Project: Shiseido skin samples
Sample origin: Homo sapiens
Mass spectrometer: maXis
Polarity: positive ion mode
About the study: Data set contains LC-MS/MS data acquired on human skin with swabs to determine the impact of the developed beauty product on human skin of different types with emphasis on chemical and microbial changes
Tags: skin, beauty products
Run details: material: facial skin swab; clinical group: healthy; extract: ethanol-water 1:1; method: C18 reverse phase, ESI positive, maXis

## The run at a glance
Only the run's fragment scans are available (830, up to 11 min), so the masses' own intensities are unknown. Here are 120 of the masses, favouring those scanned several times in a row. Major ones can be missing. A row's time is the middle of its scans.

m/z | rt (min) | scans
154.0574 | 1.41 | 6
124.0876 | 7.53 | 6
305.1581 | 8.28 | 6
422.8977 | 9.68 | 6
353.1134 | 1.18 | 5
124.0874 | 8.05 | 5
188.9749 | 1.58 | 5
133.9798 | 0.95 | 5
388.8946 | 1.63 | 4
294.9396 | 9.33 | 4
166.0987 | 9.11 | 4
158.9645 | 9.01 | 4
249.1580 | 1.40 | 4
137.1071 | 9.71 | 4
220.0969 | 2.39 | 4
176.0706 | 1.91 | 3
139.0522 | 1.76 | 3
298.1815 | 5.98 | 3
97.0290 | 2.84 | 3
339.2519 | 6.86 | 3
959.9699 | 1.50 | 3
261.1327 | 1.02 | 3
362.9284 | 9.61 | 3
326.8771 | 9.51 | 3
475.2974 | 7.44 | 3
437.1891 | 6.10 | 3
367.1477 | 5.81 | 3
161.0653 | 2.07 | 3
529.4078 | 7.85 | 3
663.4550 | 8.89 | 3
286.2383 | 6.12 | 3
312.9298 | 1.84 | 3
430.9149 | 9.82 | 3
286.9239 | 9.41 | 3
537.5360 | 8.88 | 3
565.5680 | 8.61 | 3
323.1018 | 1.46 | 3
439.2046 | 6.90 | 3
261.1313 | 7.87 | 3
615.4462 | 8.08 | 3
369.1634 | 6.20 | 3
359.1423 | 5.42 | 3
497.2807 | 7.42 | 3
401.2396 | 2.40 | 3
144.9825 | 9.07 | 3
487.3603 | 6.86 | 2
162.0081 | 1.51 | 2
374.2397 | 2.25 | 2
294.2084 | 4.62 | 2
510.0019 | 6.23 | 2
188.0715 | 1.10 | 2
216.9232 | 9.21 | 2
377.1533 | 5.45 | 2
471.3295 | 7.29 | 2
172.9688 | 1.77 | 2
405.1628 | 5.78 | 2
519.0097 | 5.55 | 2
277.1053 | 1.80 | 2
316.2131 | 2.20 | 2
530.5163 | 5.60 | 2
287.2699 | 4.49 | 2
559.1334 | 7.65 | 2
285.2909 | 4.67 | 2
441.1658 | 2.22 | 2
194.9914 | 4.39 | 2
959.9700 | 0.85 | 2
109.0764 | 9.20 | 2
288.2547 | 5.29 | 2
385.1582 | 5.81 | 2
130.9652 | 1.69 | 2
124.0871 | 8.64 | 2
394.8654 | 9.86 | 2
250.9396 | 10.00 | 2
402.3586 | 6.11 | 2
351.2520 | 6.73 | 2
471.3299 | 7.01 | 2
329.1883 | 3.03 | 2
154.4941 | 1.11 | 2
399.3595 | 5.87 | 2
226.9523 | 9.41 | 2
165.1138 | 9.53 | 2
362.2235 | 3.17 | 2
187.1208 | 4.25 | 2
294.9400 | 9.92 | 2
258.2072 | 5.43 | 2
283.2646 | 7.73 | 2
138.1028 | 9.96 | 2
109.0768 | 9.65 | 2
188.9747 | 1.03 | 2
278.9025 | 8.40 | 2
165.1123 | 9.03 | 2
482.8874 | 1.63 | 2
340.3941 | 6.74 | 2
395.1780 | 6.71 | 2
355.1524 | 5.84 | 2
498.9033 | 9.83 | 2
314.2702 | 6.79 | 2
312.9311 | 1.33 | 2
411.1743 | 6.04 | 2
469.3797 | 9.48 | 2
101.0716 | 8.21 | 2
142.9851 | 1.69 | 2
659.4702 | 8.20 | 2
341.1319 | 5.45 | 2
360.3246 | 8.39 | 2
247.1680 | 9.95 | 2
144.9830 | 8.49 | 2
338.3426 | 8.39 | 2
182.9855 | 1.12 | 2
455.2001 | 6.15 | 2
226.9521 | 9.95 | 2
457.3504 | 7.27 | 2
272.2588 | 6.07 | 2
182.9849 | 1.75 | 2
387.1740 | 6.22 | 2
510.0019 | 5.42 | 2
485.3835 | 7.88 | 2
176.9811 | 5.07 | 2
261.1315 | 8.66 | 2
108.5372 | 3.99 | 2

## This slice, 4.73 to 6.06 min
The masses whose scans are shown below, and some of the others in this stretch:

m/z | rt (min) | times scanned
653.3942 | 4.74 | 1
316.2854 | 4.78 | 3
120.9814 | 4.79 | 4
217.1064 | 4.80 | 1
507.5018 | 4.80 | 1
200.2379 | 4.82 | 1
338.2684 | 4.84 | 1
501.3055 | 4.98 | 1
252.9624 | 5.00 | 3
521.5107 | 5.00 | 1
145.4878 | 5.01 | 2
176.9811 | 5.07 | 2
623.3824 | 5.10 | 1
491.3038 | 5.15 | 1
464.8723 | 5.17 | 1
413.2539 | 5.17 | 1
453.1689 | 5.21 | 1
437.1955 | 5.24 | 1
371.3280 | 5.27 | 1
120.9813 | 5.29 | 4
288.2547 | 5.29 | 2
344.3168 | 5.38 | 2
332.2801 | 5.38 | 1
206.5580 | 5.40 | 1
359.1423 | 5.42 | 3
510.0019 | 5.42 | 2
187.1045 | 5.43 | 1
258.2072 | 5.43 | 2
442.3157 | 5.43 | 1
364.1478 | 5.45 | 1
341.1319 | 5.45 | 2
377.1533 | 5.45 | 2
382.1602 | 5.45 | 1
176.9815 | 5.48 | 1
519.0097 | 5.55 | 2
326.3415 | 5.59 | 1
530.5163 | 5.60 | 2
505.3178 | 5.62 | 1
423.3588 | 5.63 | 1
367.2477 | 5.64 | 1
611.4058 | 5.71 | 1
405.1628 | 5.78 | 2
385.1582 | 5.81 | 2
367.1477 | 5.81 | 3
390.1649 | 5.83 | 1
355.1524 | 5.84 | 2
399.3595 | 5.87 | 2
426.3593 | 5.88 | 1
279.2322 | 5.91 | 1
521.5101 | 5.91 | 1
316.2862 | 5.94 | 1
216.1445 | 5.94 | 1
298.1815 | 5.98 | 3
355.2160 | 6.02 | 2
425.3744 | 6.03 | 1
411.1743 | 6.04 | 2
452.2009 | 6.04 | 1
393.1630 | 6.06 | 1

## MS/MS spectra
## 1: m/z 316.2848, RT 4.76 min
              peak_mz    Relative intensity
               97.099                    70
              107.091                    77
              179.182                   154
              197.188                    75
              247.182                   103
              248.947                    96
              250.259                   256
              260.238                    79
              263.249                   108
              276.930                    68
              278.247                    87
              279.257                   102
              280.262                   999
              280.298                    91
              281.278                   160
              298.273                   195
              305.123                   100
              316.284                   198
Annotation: Ion formula probably C18H38NO3+.
Peaks:
197.188 C13H25O+
280.262 C18H34NO+
298.273 C18H36NO2+
316.284 C18H38NO3+ (precursor)

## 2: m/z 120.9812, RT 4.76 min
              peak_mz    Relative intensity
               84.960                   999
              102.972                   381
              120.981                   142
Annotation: Likely inorganic or metal-containing ion. This scan alone may not settle the call.

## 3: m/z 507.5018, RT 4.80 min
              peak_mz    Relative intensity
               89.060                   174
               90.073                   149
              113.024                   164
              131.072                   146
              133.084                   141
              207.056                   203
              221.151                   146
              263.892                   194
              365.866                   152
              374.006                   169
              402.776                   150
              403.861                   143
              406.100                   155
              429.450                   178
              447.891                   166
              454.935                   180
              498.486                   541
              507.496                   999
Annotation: Unknown.

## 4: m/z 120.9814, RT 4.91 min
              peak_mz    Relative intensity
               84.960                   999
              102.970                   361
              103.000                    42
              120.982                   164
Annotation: Likely inorganic or metal-containing ion. This scan alone may not settle the call.

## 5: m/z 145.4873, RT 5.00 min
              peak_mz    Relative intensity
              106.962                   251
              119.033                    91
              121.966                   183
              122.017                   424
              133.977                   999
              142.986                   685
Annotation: Likely inorganic or metal-containing ion.

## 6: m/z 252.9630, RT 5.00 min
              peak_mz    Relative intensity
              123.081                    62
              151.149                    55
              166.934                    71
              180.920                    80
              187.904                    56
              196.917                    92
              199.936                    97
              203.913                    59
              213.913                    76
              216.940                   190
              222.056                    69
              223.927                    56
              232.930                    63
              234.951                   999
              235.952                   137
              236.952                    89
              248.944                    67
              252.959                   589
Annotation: Likely inorganic or metal-containing ion. This scan alone may not settle the call.

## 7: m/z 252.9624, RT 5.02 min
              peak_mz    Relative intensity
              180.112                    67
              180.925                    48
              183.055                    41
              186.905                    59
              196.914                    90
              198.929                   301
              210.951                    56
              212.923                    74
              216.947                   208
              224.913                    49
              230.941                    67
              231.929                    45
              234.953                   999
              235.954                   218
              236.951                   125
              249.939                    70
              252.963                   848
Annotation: Likely inorganic or metal-containing ion.

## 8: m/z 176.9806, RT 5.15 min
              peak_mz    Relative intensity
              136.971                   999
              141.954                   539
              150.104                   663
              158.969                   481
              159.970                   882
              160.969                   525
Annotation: Likely inorganic or metal-containing ion. This scan alone may not settle the call.

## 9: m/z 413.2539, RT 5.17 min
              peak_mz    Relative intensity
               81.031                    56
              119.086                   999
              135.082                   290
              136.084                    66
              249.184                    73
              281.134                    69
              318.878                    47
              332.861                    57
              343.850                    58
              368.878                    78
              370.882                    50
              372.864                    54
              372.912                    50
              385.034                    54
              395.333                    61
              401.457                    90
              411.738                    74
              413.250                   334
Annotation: Ion formula probably C22H37O7+.
Peaks:
119.086 C9H11+
135.082 C9H11O+
249.184 C16H25O2+
413.250 C22H37O7+ (precursor)

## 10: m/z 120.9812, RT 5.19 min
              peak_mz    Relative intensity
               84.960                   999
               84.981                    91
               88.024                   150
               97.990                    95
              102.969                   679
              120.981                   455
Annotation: Likely inorganic or metal-containing ion. This scan alone may not settle the call.

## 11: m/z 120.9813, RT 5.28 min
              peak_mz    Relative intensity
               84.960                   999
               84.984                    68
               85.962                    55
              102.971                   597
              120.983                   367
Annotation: Likely inorganic or metal-containing ion. This scan alone may not settle the call.

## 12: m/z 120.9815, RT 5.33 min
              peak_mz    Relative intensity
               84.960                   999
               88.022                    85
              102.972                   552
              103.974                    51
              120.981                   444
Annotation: Likely inorganic or metal-containing ion. This scan alone may not settle the call.

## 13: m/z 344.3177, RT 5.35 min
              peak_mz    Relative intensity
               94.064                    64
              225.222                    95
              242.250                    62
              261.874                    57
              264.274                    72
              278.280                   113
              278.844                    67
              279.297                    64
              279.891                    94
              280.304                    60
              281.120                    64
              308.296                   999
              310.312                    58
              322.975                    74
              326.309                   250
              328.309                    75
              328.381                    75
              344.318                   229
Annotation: Likely formula C20H41NO3 ([M+H]+, ion C20H42NO3+).
Peaks:
94.064 C6H8N+
225.222 C15H29O+
242.250 C15H32NO+
308.296 C20H38NO+
326.309 C20H40NO2+
344.318 C20H42NO3+ (precursor)

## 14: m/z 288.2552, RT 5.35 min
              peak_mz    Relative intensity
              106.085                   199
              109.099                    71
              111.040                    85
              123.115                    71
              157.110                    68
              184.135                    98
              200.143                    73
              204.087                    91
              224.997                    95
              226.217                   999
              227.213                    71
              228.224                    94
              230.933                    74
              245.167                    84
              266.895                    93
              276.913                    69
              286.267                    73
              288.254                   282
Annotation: Ion formula probably C16H34NO3+.
Structure candidates for C16H33NO3 [M+H]+, most likely first:
N-[2-(2-hydroxyethoxy)ethyl]dodecanamide, CCCCCCCCCCCC(=O)NCCOCCO: 0.18
Lauryl diethanolamide, CCCCCCCCCCCC(=O)N(CCO)CCO: 0.06
11-(2-hydroxyethoxy)-N-propylundecanamide, CCCNC(=O)CCCCCCCCCCOCCO: 0.04
something else: 0.72
Peaks:
106.085 C4H12NO2+
109.099 C8H13+
226.217 C14H28NO+
288.254 C16H34NO3+ (precursor)

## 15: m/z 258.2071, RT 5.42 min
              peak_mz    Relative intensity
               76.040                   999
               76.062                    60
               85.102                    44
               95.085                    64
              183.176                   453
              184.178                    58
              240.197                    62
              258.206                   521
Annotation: [M+H]+ of C14H27NO3; probably N-Lauroylglycine, CCCCCCCCCCCC(=O)NCC(=O)O or a near isomer. Class: Carboxylic acids and derivatives.
Peaks:
76.040 C2H6NO2+
85.102 C6H13+
95.085 C7H11+
183.176 C12H23O+
240.197 C14H26NO2+
258.206 C14H28NO3+ (precursor)

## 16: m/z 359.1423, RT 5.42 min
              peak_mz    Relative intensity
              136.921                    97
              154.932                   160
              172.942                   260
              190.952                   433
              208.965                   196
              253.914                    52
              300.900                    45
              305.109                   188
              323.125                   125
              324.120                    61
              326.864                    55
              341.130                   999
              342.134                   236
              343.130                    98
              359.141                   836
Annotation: Losses from the precursor: H2O to 341.130, 3 H2O to 305.109.

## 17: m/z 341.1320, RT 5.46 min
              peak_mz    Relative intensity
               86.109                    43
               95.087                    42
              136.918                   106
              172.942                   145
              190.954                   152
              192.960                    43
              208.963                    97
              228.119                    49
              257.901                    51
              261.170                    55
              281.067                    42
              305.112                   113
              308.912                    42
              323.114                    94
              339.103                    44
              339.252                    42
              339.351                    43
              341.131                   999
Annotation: Losses from the precursor: 2 H2O to 305.112.

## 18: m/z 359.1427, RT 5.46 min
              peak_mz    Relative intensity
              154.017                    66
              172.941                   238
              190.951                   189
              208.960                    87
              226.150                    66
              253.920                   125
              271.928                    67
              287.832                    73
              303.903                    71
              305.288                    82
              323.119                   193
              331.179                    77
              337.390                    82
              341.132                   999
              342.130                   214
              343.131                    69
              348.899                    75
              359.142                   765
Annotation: Ion formula probably C19H23N2O3S+.
Peaks:
323.119 C19H19N2OS+
341.132 C19H21N2O2S+
359.142 C19H23N2O3S+ (precursor)

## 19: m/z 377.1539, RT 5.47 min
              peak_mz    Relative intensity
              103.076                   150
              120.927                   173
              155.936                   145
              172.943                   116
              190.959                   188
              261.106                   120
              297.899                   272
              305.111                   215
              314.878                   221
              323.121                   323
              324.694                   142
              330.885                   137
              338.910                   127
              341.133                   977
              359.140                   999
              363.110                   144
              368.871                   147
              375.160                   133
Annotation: Ion formula probably C22H21N2O4+. This scan alone may not settle the call.
Structure candidates for C22H20N2O4 [M+H]+, most likely first:
2,5-bis(4-methylanilino)terephthalic acid, Cc1ccc(Nc2cc(C(=O)O)c(Nc3ccc(C)cc3)cc2C(=O)O)cc1: 0.24
2,5-bis(2-methylanilino)terephthalic acid, Cc1ccccc1Nc1cc(C(=O)O)c(Nc2ccccc2C)cc1C(=O)O: 0.06
something else: 0.70
Peaks:
103.076 C5H11O2+
305.111 C22H13N2+
323.121 C22H15N2O+
341.133 C22H17N2O2+
359.140 C22H19N2O3+

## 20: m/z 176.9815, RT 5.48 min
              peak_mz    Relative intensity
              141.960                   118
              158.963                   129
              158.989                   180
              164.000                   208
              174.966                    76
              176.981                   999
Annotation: Likely inorganic or metal-containing ion. This scan alone may not settle the call.

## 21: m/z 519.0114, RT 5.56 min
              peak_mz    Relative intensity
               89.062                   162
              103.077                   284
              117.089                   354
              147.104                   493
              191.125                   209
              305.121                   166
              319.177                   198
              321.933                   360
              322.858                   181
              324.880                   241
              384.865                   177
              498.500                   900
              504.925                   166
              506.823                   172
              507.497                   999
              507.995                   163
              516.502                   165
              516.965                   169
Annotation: Unassigned.

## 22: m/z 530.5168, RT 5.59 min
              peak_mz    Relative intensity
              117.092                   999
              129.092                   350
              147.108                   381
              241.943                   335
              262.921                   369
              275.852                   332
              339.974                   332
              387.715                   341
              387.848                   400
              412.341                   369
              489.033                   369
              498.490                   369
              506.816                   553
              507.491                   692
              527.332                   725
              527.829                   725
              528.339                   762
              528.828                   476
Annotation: Losses from the precursor: CH4O to 498.490.

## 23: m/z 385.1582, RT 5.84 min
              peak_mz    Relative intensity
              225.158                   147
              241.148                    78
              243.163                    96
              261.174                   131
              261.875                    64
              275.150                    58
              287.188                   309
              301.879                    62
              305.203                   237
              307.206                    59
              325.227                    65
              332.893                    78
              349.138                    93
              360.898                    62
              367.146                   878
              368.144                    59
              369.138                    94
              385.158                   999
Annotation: Candidate ion formulas, none certain: C21H25N2O3S+, score 0.34. Losses from the precursor: H2O to 367.146, 2 H2O to 349.138, SO3 to 305.203.

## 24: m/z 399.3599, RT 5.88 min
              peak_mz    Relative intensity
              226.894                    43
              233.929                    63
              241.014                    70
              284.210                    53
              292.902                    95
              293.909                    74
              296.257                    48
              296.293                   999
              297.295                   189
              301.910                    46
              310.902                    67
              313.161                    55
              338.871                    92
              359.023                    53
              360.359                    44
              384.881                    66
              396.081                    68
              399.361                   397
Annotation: Ion formula probably C23H47N2O3+.
Structure candidates for C23H46N2O3 [M+H]+, most likely first:
pendecamaine, CCCCCCCCCCCCCCCC(=O)NCCC[N+](C)(C)CC(=O)[O-]: 0.47
something else: 0.53
Peaks:
296.257 C18H34NO2+
296.293 C19H38NO+
399.361 C23H47N2O3+ (precursor)

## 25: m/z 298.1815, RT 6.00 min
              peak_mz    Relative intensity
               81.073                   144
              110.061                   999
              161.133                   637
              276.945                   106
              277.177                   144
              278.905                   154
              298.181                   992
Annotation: [M+H]+ of C19H23NO2; best candidate, uncertain: ibuprofen piconol, CC(C)Cc1ccc(C(C)C(=O)OCc2ccccn2)cc1. Class: Prenol lipids.
Structure candidates for C19H23NO2 [M+H]+, most likely first:
ibuprofen piconol, CC(C)Cc1ccc(C(C)C(=O)OCc2ccccn2)cc1: 0.66
something else: 0.34
Peaks:
110.061 C6H8NO+
161.133 C12H17+
298.181 C19H24NO2+ (precursor)

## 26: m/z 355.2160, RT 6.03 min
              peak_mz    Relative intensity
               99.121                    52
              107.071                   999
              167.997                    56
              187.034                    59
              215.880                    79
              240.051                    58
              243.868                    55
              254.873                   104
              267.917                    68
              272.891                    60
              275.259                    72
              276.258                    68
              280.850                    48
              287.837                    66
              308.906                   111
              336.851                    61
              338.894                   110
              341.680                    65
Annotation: [M+H]+ of C16H34O6S; a weak lead is 2-(2-dodecoxyethoxy)ethyl hydrogen sulfate, CCCCCCCCCCCCOCCOCCOS(=O)(=O)O or something close to it. Class: Organic sulfuric acids and derivatives. This scan alone may not settle the call.
Peaks:
107.071 C4H11O3+
275.259 C16H35O3+

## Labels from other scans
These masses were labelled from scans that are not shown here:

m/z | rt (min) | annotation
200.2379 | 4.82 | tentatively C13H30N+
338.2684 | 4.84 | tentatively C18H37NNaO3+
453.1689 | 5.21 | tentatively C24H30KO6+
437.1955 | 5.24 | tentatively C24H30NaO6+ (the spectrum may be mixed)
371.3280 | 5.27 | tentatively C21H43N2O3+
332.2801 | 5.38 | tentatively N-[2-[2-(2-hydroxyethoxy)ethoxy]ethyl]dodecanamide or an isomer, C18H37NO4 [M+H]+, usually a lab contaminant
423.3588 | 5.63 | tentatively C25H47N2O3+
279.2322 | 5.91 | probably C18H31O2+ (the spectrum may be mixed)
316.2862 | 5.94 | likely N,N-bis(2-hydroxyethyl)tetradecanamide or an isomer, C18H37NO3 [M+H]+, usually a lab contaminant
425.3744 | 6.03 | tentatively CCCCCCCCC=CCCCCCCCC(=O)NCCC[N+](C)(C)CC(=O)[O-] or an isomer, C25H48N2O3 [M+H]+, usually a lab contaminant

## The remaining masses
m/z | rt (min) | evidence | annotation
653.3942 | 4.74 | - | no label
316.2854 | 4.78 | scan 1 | tentatively C18H38NO3+
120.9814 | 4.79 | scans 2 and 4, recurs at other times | probably an inorganic or metal-containing ion (perhaps background, or a peak's tail)
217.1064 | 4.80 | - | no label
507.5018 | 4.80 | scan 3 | no label
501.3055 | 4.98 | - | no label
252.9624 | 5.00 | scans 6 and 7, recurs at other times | probably an inorganic or metal-containing ion (perhaps background, or a peak's tail)
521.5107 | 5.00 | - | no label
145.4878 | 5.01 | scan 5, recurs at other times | probably an inorganic or metal-containing ion (perhaps background, or a peak's tail)
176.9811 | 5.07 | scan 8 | probably an inorganic or metal-containing ion
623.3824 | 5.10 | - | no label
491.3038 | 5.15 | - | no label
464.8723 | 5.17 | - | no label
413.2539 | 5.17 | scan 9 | tentatively C22H37O7+
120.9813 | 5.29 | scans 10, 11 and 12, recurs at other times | probably an inorganic or metal-containing ion (perhaps background, or a peak's tail)
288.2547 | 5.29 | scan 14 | tentatively C16H34NO3+
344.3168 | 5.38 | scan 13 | probably C20H41NO3 [M+H]+
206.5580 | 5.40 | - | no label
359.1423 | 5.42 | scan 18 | tentatively C19H23N2O3S+
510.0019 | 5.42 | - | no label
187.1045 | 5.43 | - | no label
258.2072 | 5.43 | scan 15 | likely N-Lauroylglycine or an isomer, C14H27NO3 [M+H]+
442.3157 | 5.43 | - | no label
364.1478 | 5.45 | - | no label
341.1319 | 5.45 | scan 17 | no label
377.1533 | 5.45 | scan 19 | tentatively C22H21N2O4+
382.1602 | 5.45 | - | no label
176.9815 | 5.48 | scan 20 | probably an inorganic or metal-containing ion
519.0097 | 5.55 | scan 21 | no label
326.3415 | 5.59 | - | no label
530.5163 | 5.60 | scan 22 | no label
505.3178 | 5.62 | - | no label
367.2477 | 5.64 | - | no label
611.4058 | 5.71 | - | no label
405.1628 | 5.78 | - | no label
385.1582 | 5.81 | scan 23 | no label
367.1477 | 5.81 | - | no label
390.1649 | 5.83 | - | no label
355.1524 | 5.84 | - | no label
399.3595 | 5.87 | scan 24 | tentatively C23H47N2O3+
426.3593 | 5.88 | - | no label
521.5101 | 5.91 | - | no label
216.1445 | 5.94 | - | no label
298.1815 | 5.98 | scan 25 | tentatively ibuprofen piconol, C19H23NO2 [M+H]+
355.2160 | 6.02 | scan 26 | tentatively 2-(2-dodecoxyethoxy)ethyl hydrogen sulfate or an isomer, C16H34O6S [M+H]+, usually a lab contaminant
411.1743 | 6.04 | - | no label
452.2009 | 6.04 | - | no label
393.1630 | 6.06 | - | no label